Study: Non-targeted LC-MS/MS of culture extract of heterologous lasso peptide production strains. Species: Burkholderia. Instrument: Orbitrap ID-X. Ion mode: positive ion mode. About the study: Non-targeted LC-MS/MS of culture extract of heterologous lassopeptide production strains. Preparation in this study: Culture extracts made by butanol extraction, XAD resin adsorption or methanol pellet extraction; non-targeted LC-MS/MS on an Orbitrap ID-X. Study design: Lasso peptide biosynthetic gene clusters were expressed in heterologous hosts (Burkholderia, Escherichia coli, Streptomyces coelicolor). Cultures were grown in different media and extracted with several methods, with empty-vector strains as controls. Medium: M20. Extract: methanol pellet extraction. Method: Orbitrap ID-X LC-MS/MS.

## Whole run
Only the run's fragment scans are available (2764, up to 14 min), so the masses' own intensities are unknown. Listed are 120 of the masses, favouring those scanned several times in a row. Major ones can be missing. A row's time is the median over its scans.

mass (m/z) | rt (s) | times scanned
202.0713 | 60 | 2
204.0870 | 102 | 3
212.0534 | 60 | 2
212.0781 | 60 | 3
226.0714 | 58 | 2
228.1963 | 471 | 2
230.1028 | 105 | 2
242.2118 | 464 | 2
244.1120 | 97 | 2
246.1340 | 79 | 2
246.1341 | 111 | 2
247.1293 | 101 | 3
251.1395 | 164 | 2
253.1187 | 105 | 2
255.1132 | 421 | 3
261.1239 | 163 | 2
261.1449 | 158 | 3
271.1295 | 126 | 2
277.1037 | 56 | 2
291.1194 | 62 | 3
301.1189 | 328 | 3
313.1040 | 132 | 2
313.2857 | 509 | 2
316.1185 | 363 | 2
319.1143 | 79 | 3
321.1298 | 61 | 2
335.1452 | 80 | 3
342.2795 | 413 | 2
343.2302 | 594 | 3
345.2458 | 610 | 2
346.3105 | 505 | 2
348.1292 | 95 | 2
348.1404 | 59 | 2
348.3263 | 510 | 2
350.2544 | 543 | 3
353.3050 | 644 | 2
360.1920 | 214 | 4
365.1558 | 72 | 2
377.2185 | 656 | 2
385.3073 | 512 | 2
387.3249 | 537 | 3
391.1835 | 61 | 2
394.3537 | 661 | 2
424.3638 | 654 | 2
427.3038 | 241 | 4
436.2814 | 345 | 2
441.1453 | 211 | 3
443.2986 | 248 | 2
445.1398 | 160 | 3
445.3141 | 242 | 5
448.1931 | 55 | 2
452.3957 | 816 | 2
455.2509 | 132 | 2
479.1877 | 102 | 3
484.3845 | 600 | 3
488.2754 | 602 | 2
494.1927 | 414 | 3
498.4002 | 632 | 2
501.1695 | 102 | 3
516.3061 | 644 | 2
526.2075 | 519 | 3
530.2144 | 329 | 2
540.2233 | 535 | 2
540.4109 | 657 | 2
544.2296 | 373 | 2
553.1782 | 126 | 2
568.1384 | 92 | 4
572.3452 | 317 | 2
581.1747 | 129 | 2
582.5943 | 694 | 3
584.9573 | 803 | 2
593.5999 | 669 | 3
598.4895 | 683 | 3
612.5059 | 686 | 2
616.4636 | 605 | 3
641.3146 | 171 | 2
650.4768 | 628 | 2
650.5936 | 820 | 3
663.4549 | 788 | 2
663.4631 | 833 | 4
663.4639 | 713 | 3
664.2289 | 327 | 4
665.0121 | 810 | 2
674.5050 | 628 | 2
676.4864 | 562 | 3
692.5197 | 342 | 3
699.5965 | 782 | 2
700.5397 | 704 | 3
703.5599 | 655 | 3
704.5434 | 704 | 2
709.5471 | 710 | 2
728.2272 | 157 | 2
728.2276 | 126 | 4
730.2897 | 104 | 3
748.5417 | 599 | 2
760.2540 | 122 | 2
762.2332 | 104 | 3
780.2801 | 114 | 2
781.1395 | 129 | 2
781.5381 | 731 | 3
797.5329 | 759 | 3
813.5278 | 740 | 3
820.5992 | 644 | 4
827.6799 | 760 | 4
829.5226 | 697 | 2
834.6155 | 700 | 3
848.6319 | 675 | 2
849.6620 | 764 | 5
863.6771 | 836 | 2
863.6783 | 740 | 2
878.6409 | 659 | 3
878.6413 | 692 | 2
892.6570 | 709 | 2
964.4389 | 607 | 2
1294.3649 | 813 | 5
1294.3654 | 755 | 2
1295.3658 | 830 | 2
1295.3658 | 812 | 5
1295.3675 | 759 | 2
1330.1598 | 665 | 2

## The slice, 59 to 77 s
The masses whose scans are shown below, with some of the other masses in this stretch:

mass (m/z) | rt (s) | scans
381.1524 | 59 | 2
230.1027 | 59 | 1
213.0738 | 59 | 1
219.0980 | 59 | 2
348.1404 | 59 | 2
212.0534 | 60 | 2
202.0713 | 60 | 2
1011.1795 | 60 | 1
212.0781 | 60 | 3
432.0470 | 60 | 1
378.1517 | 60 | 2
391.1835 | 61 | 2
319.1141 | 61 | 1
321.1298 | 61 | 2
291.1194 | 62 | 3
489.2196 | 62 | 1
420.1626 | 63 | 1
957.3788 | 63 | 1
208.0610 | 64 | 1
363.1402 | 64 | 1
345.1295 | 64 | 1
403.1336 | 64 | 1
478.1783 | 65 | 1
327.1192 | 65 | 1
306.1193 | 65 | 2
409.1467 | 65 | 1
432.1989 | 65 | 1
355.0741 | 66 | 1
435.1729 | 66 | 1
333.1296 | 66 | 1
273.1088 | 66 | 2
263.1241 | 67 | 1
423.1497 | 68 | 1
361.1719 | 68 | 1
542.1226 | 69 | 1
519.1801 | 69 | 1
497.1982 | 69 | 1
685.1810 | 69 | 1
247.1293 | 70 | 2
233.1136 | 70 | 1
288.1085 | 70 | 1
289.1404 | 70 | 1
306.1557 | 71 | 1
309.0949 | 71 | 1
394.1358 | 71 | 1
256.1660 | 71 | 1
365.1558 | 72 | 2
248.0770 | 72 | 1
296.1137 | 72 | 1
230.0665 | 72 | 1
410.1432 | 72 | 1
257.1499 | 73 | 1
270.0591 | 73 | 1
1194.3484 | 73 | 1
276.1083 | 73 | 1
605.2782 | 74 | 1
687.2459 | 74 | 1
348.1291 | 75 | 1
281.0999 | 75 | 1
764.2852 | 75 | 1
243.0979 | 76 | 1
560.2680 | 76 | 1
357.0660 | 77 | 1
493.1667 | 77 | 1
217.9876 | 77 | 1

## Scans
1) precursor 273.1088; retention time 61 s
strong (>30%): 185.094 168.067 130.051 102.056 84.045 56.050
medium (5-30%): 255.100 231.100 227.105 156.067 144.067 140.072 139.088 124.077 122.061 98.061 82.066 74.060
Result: Ion formula C11H17N2O6+; adduct and structure open. This ion alone may not settle the call.
Annotated peaks:
- 56.050: C3H6N+
- 74.060: C3H8NO+
- 82.066: C5H8N+
- 84.045: C4H6NO+
- 98.061: C5H8NO+
- 102.056: C4H8NO2+
- 122.061: C7H8NO+
- 124.077: C7H10NO+
- 130.051: C5H8NO3+

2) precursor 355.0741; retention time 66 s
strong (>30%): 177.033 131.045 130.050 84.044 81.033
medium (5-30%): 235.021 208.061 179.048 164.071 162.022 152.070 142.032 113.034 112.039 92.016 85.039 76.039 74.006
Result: [M+H]+ of C10H18N4O6S2; probably Cys-Gly disulfide, NC(CSSCC(N)C(=O)NCC(=O)O)C(=O)NCC(=O)O or a near isomer. Likely class: Carboxylic acids and derivatives.
Annotated peaks:
- 74.006: C2H4NS+
- 76.039: C2H6NO2+
- 81.033: C5H5O+
- 84.044: C4H6NO+
- 85.039: C3H5N2O+
- 92.016: C2H6NOS+
- 112.039: C5H6NO2+
- 113.034: C4H5N2O2+
- 130.050: C5H8NO3+
- 131.045: C4H7N2O3+
- 142.032: C6H8NOS+
- 152.070: C8H10NO2+
- 162.022: C5H8NO3S+
- 164.071: C9H10NO2+
- 177.033: C5H9N2O3S+
- 179.048: C5H11N2O3S+
- 235.021: C7H11N2O3S2+

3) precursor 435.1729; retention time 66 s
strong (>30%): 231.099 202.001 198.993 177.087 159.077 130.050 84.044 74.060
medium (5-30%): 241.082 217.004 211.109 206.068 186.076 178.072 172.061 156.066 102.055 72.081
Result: Ion C16H27N4O10+, likely [M+H]+ of C16H26N4O10; structure open.
Ranked candidates for C16H26N4O10 [M+H]+:
- CC(O)C(NC(=O)C(CCC(=O)O)NC(=O)CCC(N)C(=O)O)C(=O)NCC(=O)O (in silico): 0.08
- CC(NC(=O)C(CCC(=O)O)NC(=O)CCC(N)C(=O)O)C(=O)NC(CO)C(=O)O (in silico): 0.06
- none of these: 0.86
Annotated peaks:
- 72.081: C4H10N+
- 74.060: C3H8NO+
- 84.044: C4H6NO+
- 102.055: C4H8NO2+
- 130.050: C5H8NO3+
- 156.066: C7H10NO3+
- 159.077: C6H11N2O3+
- 172.061: C7H10NO4+
- 177.087: C6H13N2O4+
- 186.076: C8H12NO4+
- 206.068: C10H10N2O3+•
- 211.109: C13H13N3+•
- 231.099: C9H15N2O5+
- 241.082: C10H13N2O5+

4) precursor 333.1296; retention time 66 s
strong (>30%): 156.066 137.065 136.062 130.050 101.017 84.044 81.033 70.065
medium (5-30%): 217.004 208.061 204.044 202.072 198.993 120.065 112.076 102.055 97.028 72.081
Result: Precursor loses C8H13NO5 to 130.050. Small ions: 156.066 C7H10NO3+, 136.062 C5H6N5+, 130.050 C5H8NO3+, 120.065 C4H10NO3+, 112.076 C6H10NO+, 102.055 C4H8NO2+, 97.028 C5H5O2+, 84.044 C4H6NO+, 81.033 C5H5O+, 72.081 C4H10N+, 70.065 C4H8N+. Commonly read as 136.062 (protonated adenine), 84.044 (glutamate or glutamine fragment), 70.065 (proline immonium), though other structures fit.

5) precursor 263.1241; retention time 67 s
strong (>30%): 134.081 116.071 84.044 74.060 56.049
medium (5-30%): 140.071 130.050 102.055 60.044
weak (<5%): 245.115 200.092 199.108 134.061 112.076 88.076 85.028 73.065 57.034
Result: Ion C10H19N2O6+, likely [M+H]+ of C10H18N2O6; structure open. Likely class: Carboxylic acids and derivatives.
Annotated peaks:
- 56.049: C3H6N+
- 60.044: C2H6NO+
- 74.060: C3H8NO+
- 84.044: C4H6NO+
- 88.076: C4H10NO+
- 102.055: C4H8NO2+
- 116.071: C5H10NO2+
- 130.050: C5H8NO3+
- 134.081: C5H12NO3+
- 140.071: C7H10NO2+
- 199.108: C9H15N2O3+ (loss of CH2O2 + H2O)

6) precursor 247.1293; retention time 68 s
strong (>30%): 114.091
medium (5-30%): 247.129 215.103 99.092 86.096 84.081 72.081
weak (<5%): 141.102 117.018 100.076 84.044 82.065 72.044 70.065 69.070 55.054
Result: Ion C10H19N2O5+, likely [M+H]+ of C10H18N2O5; structure open. Likely class: Carboxylic acids and derivatives.
Annotated peaks:
- 72.081: C4H10N+
- 84.081: C5H10N+
- 86.096: C5H12N+
- 99.092: C5H11N2+
- 114.091: C6H12NO+
- 141.102: C7H13N2O+
- 215.103: C9H15N2O4+ (loss of CH4O)
- 247.129: C10H19N2O5+ (precursor)

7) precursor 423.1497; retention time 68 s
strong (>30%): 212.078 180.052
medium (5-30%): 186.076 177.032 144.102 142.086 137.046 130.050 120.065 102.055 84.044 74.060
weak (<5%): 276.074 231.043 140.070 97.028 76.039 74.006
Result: Possibly a dimer of the ion at 212.078. Small ions: 144.102 C7H14NO2+, 142.086 C7H12NO2+, 137.046 C5H5N4O+, 130.050 C5H8NO3+, 120.065 C4H10NO3+, 102.055 C4H8NO2+, 84.044 C4H6NO+, 74.060 C3H8NO+. Commonly read as 84.044 (glutamate or glutamine fragment), though other structures fit.

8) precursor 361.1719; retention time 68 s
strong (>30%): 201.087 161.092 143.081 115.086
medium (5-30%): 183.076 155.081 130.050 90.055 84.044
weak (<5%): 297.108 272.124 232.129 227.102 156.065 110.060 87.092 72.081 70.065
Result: Ion C14H25N4O7+, likely [M+H]+ of C14H24N4O7; structure open. Likely class: Carboxylic acids and derivatives.
Ranked candidates for C14H24N4O7 [M+H]+:
- CC(NC(=O)C(C)NC(=O)C(C)NC(=O)CCC(N)C(=O)O)C(=O)O (in silico): 0.15
- none of these: 0.85
Annotated peaks:
- 84.044: C4H6NO+
- 90.055: C3H8NO2+
- 115.086: C5H11N2O+
- 130.050: C5H8NO3+
- 143.081: C6H11N2O2+
- 155.081: C7H11N2O2+
- 156.065: C7H10NO3+
- 161.092: C6H13N2O3+
- 183.076: C8H11N2O3+
- 201.087: C8H13N2O4+
- 232.129: C9H18N3O4+
- 272.124: C11H18N3O5+ (loss of C3H7NO2)

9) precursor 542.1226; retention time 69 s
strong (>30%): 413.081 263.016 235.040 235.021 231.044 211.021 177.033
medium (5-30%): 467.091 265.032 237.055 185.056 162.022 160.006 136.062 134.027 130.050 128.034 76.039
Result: Precursor loses C2H5NO2 to 467.091, C5H7NO3 to 413.081. Small ions: 136.062 C5H6N5+, 130.050 C5H8NO3+, 128.034 C5H6NO3+, 76.039 C2H6NO2+. Commonly read as 136.062 (protonated adenine), though other structures fit.

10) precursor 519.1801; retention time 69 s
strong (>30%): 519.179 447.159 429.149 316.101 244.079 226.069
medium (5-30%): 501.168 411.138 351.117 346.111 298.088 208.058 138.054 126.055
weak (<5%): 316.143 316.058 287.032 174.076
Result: [M+Na]+ of C19H32N2O13, probably (NAG)(NAM)-None, CC(=O)NC1C(OC2C(CO)OC(O)C(NC(C)=O)C2OC(C)C(=O)O)OC(CO)C(O)C1O. Likely class: Organooxygen compounds.
Ranked candidates for C19H32N2O13 [M+Na]+:
- (NAG)(NAM)-None, CC(=O)NC1C(OC2C(CO)OC(O)C(NC(C)=O)C2OC(C)C(=O)O)OC(CO)C(O)C1O: 0.74
- CC(=O)NC(C=O)C(OC(C)C(=O)O)C(OC1OC(CO)C(O)C(O)C1NC(C)=O)C(O)CO: 0.10
- beta-MurNAc-(1->4)-GlcpNAc, CC(=O)NC1C(O)OC(CO)C(OC2OC(CO)C(O)C(OC(C)C(=O)O)C2NC(C)=O)C1O: 0.03
- none of these: 0.13
Annotated peaks:
- 126.055: C6H8NO2+
- 138.054: C7H8NO2+
- 174.076: C7H12NO4+
- 208.058: C8H11NNaO4+
- 226.069: C8H13NNaO5+
- 244.079: C8H15NNaO6+
- 298.088: C11H17NNaO7+
- 316.101: C11H19NNaO8+
- 346.111: C12H21NNaO9+
- 411.138: C16H24N2NaO9+
- 501.168: C19H30N2NaO12+ (loss of H2O)
- 519.179: C19H32N2NaO13+ (precursor)

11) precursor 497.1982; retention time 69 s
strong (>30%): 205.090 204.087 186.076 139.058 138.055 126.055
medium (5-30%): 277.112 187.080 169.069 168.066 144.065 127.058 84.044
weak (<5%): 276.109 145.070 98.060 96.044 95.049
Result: Comes out with scan 10, and the two masses fit one molecule, C19H32N2O13, as [M+Na]+ there and [M+H]+ here. [M+H]+ of C19H32N2O13; probably (NAG)(NAM)-None, CC(=O)NC1C(OC2C(CO)OC(O)C(NC(C)=O)C2OC(C)C(=O)O)OC(CO)C(O)C1O or a near isomer.
Ranked candidates for C19H32N2O13 [M+H]+:
- (NAG)(NAM)-None, CC(=O)NC1C(OC2C(CO)OC(O)C(NC(C)=O)C2OC(C)C(=O)O)OC(CO)C(O)C1O: 0.23
- beta-MurNAc-(1->4)-GlcpNAc, CC(=O)NC1C(O)OC(CO)C(OC2OC(CO)C(O)C(OC(C)C(=O)O)C2NC(C)=O)C1O: 0.15
- none of these: 0.62
Annotated peaks:
- 84.044: C4H6NO+
- 98.060: C5H8NO+
- 126.055: C6H8NO2+
- 138.055: C7H8NO2+
- 144.065: C6H10NO3+
- 168.066: C8H10NO3+
- 186.076: C8H12NO4+
- 204.087: C8H14NO5+

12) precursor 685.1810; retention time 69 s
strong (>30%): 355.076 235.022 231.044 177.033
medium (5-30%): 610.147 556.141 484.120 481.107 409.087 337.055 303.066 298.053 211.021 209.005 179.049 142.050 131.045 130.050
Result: Small ions: 142.050 C6H8NO3+, 130.050 C5H8NO3+.

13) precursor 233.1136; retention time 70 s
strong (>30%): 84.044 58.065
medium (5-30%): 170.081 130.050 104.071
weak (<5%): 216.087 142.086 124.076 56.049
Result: [M+H]+ of C9H16N2O5, probably gamma-Glutamyl-2-aminobutyric acid, CCC(NC(=O)CCC(N)C(=O)O)C(=O)O. Likely class: Carboxylic acids and derivatives.
Ranked candidates for C9H16N2O5 [M+H]+:
- gamma-Glutamyl-2-aminobutyric acid, CCC(NC(=O)CCC(N)C(=O)O)C(=O)O: 0.83
- none of these: 0.17
Annotated peaks:
- 58.065: C3H8N+
- 84.044: C4H6NO+
- 104.071: C4H10NO2+
- 130.050: C5H8NO3+
- 142.086: C7H12NO2+ (loss of C2H5NO3)
- 170.081: C8H12NO3+ (loss of CH5NO2)

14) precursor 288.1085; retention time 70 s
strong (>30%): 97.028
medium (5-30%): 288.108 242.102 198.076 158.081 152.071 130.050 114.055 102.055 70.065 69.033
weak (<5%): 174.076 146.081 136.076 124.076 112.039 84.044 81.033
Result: Ion formula C12H18NO7+; adduct and structure open.
Annotated peaks:
- 69.033: C4H5O+
- 70.065: C4H8N+
- 81.033: C5H5O+
- 84.044: C4H6NO+
- 97.028: C5H5O2+
- 102.055: C4H8NO2+
- 114.055: C5H8NO2+
- 130.050: C5H8NO3+
- 152.071: C8H10NO2+
- 158.081: C7H12NO3+
- 174.076: C7H12NO4+
- 198.076: C9H12NO4+ (loss of C3H6O3)
- 242.102: C11H16NO5+ (loss of CH2O2)
- 288.108: C12H18NO7+ (precursor)

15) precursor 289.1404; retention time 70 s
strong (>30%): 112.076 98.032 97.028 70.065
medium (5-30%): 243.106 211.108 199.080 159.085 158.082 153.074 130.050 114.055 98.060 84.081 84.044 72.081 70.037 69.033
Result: Tentative composition C12H21N2O6+.
Annotated peaks:
- 69.033: C4H5O+
- 70.065: C4H8N+
- 72.081: C4H10N+
- 84.044: C4H6NO+
- 84.081: C5H10N+
- 97.028: C5H5O2+
- 98.060: C5H8NO+
- 112.076: C6H10NO+
- 114.055: C5H8NO2+
- 130.050: C5H8NO3+
- 158.082: C7H12NO3+
- 211.108: C10H15N2O3+ (loss of C2H6O3)

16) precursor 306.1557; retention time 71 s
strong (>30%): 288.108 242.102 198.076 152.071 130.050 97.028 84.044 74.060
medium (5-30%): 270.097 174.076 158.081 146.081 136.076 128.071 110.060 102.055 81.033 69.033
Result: Small ions: 158.081 C7H12NO3+, 146.081 C6H12NO3+, 130.050 C5H8NO3+, 128.071 C6H10NO2+, 110.060 C6H8NO+, 102.055 C4H8NO2+, 97.028 C5H5O2+, 84.044 C4H6NO+, 81.033 C5H5O+, 74.060 C3H8NO+, 69.033 C4H5O+. Commonly read as 84.044 (glutamate or glutamine fragment), though other structures fit.

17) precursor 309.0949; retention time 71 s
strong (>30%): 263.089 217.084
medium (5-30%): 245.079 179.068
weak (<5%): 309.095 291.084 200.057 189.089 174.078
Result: Precursor loses CH2O2 to 263.089, CH2O2 + H2O to 245.079. Candidate ion formulas, none certain: C13H18NaO7+ 0.62. If right, neutral C13H18O7, [M+Na]+. Under C13H18NaO7+: assigned ions: 291.084 C13H16NaO6+, 263.089 C12H16NaO5+, 245.079 C12H14NaO4+, 217.084 C11H14NaO3+, 179.068 C8H12NaO3+.

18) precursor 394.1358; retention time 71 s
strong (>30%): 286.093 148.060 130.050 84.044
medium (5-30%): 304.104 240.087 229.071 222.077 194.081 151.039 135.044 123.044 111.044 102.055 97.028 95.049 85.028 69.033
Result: Small ions: 130.050 C5H8NO3+, 123.044 C7H7O2+, 111.044 C6H7O2+, 102.055 C4H8NO2+, 97.028 C5H5O2+, 95.049 C6H7O+, 85.028 C4H5O2+, 84.044 C4H6NO+, 69.033 C4H5O+. Commonly read as 84.044 (glutamate or glutamine fragment), though other structures fit.

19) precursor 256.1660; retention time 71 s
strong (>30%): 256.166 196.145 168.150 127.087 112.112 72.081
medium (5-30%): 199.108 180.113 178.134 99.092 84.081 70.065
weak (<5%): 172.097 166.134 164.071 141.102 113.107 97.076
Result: Ion C12H22N3O3+, likely [M+H]+ of C12H21N3O3; structure open.
Annotated peaks:
- 70.065: C4H8N+
- 72.081: C4H10N+
- 84.081: C5H10N+
- 99.092: C5H11N2+
- 112.112: C7H14N+
- 127.087: C6H11N2O+
- 166.134: C9H16N3+ (loss of C3H6O3)
- 168.150: C9H18N3+ (loss of C3H4O3)
- 178.134: C10H16N3+ (loss of C2H6O3)
- 180.113: C9H14N3O+ (loss of C3H8O2)
- 196.145: C10H18N3O+ (loss of C2H4O2)
- 199.108: C9H15N2O3+ (loss of C3H7N)
- 256.166: C12H22N3O3+ (precursor)

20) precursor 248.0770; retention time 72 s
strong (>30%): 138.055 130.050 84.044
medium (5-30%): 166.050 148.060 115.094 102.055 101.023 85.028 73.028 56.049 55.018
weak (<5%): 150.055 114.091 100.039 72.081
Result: Tentatively N(2)-Succinylglutamate, O=C(O)CCC(=O)NC(CCC(=O)O)C(=O)O (C9H13NO7, [M+H]+). Likely class: Carboxylic acids and derivatives.
Ranked candidates for C9H13NO7 [M+H]+:
- N(2)-Succinylglutamate, O=C(O)CCC(=O)NC(CCC(=O)O)C(=O)O: 0.64
- none of these: 0.36
Annotated peaks:
- 55.018: C3H3O+
- 56.049: C3H6N+
- 73.028: C3H5O2+
- 84.044: C4H6NO+
- 85.028: C4H5O2+
- 101.023: C4H5O3+
- 102.055: C4H8NO2+
- 114.091: C6H12NO+
- 130.050: C5H8NO3+
- 138.055: C7H8NO2+
- 148.060: C5H10NO4+
- 166.050: C8H8NO3+

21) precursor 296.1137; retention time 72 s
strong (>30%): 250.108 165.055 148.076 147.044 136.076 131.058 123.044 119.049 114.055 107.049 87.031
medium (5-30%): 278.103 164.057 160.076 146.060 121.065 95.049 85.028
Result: Ion formula C14H18NO6+; adduct and structure open. Likely class: Carboxylic acids and derivatives.
Annotated peaks:
- 85.028: C4H5O2+
- 95.049: C6H7O+
- 107.049: C7H7O+
- 114.055: C5H8NO2+
- 119.049: C8H7O+
- 121.065: C8H9O+
- 123.044: C7H7O2+
- 136.076: C8H10NO+
- 146.060: C9H8NO+
- 147.044: C9H7O2+
- 148.076: C9H10NO+
- 160.076: C10H10NO+
- 165.055: C9H9O3+
- 250.108: C13H16NO4+ (loss of CH2O2)
- 278.103: C14H16NO5+ (loss of H2O)

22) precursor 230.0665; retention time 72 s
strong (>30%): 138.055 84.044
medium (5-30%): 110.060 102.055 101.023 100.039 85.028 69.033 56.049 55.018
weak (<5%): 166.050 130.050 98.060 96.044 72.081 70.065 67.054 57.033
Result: Ion formula C9H12NO6+; adduct and structure open.
Annotated peaks:
- 55.018: C3H3O+
- 56.049: C3H6N+
- 69.033: C4H5O+
- 84.044: C4H6NO+
- 85.028: C4H5O2+
- 100.039: C4H6NO2+
- 101.023: C4H5O3+
- 102.055: C4H8NO2+
- 110.060: C6H8NO+
- 130.050: C5H8NO3+
- 138.055: C7H8NO2+ (loss of C2H4O4)

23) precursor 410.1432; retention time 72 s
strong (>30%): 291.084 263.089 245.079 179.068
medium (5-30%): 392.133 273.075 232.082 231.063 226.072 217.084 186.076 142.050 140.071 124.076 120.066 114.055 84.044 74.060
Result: Small ions: 142.050 C6H8NO3+, 140.071 C7H10NO2+, 124.076 C7H10NO+, 120.066 C4H10NO3+, 114.055 C5H8NO2+, 84.044 C4H6NO+, 74.060 C3H8NO+. Candidate ion formulas, none certain: C17H25NNaO9+ 0.31.

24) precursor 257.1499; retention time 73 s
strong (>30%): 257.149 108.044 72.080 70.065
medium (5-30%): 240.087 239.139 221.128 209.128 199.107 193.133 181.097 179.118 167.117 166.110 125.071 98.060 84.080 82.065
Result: Tentative composition C12H21N2O4+.
Annotated peaks:
- 70.065: C4H8N+
- 72.080: C4H10N+
- 82.065: C5H8N+
- 84.080: C5H10N+
- 98.060: C5H8NO+
- 108.044: C6H6NO+
- 125.071: C6H9N2O+
- 166.110: C9H14N2O+•
- 167.117: C9H15N2O+ (loss of C3H6O3)
- 179.118: C10H15N2O+ (loss of C2H6O3)
- 181.097: C9H13N2O2+ (loss of C3H8O2)
- 193.133: C11H17N2O+ (loss of CH2O2 + H2O)
- 199.107: C9H15N2O3+ (loss of C3H6O)
- 209.128: C11H17N2O2+ (loss of CH4O2)
- 221.128: C12H17N2O2+ (loss of 2 H2O)
- 239.139: C12H19N2O3+ (loss of H2O)
- 257.149: C12H21N2O4+ (precursor)

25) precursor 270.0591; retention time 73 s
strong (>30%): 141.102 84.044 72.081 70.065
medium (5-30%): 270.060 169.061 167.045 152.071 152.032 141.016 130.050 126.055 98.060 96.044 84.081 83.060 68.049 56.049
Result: Appears at about the same time as scan 20, and together they fit one molecule, C9H13NO7, as [M+H]+ there and [M+Na]+ here. That would make the ion C9H13NNaO7+.
Annotated peaks:
- 56.049: C3H6N+
- 68.049: C4H6N+
- 70.065: C4H8N+
- 72.081: C4H10N+
- 84.044: C4H6NO+
- 84.081: C5H10N+
- 96.044: C5H6NO+
- 98.060: C5H8NO+
- 126.055: C6H8NO2+
- 130.050: C5H8NO3+
- 141.016: C4H6NaO4+
- 152.032: C5H7NNaO3+
- 152.071: C8H10NO2+
- 270.060: C9H13NNaO7+ (precursor)

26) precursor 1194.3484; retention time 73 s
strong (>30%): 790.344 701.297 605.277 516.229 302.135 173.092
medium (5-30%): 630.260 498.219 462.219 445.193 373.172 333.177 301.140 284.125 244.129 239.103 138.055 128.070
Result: [M+H]+ of C41H65N9O28P2; a weak lead is CC(=O)NC1C(OP(=O)(O)OP(=O)(O)OCC2OC(n3ccc(=O)[nH]c3=O)C(O)C2O)OC(CO)C(O)C1OC(C)C(=O)NC(C)C(=O)NC(CCC(=O)NC(CCCC(N)C(=O)O)C(=O)NC(C)C(=O)NC(C)C(=O)O)C(=O)O or something close to it.
Ranked candidates for C41H65N9O28P2 [M+H]+:
- CC(=O)NC1C(OP(=O)(O)OP(=O)(O)OCC2OC(n3ccc(=O)[nH]c3=O)C(O)C2O)OC(CO)C(O)C1OC(C)C(=O)NC(C)C(=O)NC(CCC(=O)NC(CCCC(N)C(=O)O)C(=O)NC(C)C(=O)NC(C)C(=O)O)C(=O)O: 0.41
- CC(=O)NC1C(OP(=O)(O)OP(=O)(O)OCC2OC(n3ccc(=O)[nH]c3=O)C(O)C2O)OC(CO)C(O)C1OC(C)C(=O)NC(C)C(=O)NC(CCC(=O)O)C(=O)NC(CCCC(N)C(=O)O)C(=O)NC(C)C(=O)NC(C)C(=O)O: 0.07
- CC(=O)NC1C(OP(=O)(O)OP(=O)(O)OCC2OC(n3ccc(=O)[nH]c3=O)C(O)C2O)OC(CO)C(O)C1OC(C)C(=O)NC(C)C(=O)NC(CCC(=O)NC(CCCC(N)C(=O)NC(C)C(=O)NC(C)C(=O)O)C(=O)O)C(=O)O: 0.03
- none of these: 0.49
Annotated peaks:
- 128.070: C6H10NO2+
- 173.092: C7H13N2O3+
- 239.103: C11H15N2O4+

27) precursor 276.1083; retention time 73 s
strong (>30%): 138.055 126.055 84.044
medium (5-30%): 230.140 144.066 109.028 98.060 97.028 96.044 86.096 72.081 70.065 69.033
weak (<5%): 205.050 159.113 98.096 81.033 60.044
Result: Ion formula C11H18NO7+; adduct and structure open. Likely class: Organooxygen compounds.
Annotated peaks:
- 60.044: C2H6NO+
- 69.033: C4H5O+
- 70.065: C4H8N+
- 72.081: C4H10N+
- 81.033: C5H5O+
- 84.044: C4H6NO+
- 86.096: C5H12N+
- 96.044: C5H6NO+
- 97.028: C5H5O2+
- 98.060: C5H8NO+
- 109.028: C6H5O2+
- 126.055: C6H8NO2+
- 138.055: C7H8NO2+
- 144.066: C6H10NO3+

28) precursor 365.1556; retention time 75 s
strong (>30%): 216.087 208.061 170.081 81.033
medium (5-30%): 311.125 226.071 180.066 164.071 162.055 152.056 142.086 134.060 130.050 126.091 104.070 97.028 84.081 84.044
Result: Ion C14H25N2O9+, likely [M+H]+ of C14H24N2O9; structure open.
Annotated peaks:
- 81.033: C5H5O+
- 84.044: C4H6NO+
- 84.081: C5H10N+
- 97.028: C5H5O2+
- 104.070: C4H10NO2+
- 126.091: C7H12NO+
- 130.050: C5H8NO3+
- 134.060: C8H8NO+
- 142.086: C7H12NO2+
- 162.055: C9H8NO2+
- 164.071: C9H10NO2+
- 170.081: C8H12NO3+
- 180.066: C9H10NO3+
- 216.087: C9H14NO5+
- 311.125: C14H19N2O6+ (loss of 3 H2O)

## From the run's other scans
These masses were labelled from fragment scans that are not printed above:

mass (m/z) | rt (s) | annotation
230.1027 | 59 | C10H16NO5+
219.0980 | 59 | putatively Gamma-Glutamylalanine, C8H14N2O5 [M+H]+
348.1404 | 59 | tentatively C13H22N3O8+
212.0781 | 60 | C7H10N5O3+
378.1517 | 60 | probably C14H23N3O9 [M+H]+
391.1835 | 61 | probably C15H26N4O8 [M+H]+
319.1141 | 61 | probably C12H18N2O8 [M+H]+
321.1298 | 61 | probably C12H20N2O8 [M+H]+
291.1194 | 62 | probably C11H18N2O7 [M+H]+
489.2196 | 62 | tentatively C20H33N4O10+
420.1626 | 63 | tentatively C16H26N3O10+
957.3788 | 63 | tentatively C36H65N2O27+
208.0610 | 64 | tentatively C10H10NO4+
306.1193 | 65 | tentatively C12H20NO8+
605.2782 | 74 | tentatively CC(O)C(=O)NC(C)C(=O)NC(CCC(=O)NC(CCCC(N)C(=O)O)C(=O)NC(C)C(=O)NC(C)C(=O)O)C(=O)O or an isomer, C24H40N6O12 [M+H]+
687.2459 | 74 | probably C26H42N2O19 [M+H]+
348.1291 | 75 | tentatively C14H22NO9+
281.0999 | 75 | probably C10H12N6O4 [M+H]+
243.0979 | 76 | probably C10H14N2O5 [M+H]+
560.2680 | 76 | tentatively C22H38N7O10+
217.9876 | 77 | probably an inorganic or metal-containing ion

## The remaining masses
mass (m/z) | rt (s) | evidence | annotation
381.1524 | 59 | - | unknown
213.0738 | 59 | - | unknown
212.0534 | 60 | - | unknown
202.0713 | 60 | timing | probably [M+H-NH3]+ of the molecule that gives 219.0980 (putatively Gamma-Glutamylalanine)
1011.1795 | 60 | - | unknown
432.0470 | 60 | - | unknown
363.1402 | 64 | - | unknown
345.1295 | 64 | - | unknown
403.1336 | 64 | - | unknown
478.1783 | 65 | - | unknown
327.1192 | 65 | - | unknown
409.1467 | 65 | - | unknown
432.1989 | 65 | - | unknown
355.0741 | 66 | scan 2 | likely Cys-Gly disulfide or an isomer, C10H18N4O6S2 [M+H]+
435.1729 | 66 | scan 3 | probably C16H26N4O10 [M+H]+
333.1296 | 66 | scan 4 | unknown
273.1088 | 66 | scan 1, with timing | probably [M+H-H2O]+ of the molecule that gives 291.1194 (C11H18N2O7)
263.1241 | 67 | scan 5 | probably C10H18N2O6 [M+H]+
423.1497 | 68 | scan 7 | unknown
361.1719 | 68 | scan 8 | probably C14H24N4O7 [M+H]+
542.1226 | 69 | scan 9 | unknown
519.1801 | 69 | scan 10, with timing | probably [M+Na]+ of the molecule that gives 497.1982 (likely (NAG)(NAM)-None or an isomer)
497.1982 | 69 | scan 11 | likely (NAG)(NAM)-None or an isomer, C19H32N2O13 [M+H]+
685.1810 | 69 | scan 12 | unknown
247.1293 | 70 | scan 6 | probably C10H18N2O5 [M+H]+
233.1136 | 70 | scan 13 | likely gamma-Glutamyl-2-aminobutyric acid, C9H16N2O5 [M+H]+
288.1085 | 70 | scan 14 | C12H18NO7+
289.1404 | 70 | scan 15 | tentatively C12H21N2O6+
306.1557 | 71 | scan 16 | unknown
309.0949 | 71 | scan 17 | unknown
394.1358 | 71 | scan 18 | unknown
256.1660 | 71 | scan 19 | probably C12H21N3O3 [M+H]+
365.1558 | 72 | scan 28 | probably C14H24N2O9 [M+H]+
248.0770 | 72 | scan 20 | tentatively N(2)-Succinylglutamate, C9H13NO7 [M+H]+
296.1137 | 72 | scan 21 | C14H18NO6+
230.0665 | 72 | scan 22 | C9H12NO6+
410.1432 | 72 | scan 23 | unknown
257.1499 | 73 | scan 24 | tentatively C12H21N2O4+
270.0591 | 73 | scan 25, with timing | probably [M+Na]+ of the molecule that gives 248.0770 (tentatively N(2)-Succinylglutamate)
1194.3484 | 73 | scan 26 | tentatively CC(=O)NC1C(OP(=O)(O)OP(=O)(O)OCC2OC(n3ccc(=O)[nH]c3=O)C(O)C2O)OC(CO)C(O)C1OC(C)C(=O)NC(C)C(=O)NC(CCC(=O)NC(CCCC(N)C(=O)O)C(=O)NC(C)C(=O)NC(C)C(=O)O)C(=O)O or an isomer, C41H65N9O28P2 [M+H]+
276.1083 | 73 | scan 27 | C11H18NO7+
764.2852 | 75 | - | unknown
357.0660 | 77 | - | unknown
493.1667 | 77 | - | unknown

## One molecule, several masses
- At 59 s, 2 masses probably come from one molecule, putatively Gamma-Glutamylalanine (C8H14N2O5): 219.0980 [M+H]+ and 202.0713 [M+H-NH3]+.
- At 62 s, 2 masses probably come from one molecule, C11H18N2O7: 291.1194 [M+H]+ and 273.1088 [M+H-H2O]+.
- At 69 s, 2 masses probably come from one molecule, likely (NAG)(NAM)-None or an isomer (C19H32N2O13): 497.1982 [M+H]+ and 519.1801 [M+Na]+.
- At 72 s, 2 masses probably come from one molecule, tentatively N(2)-Succinylglutamate (C9H13NO7): 248.0770 [M+H]+ and 270.0591 [M+Na]+.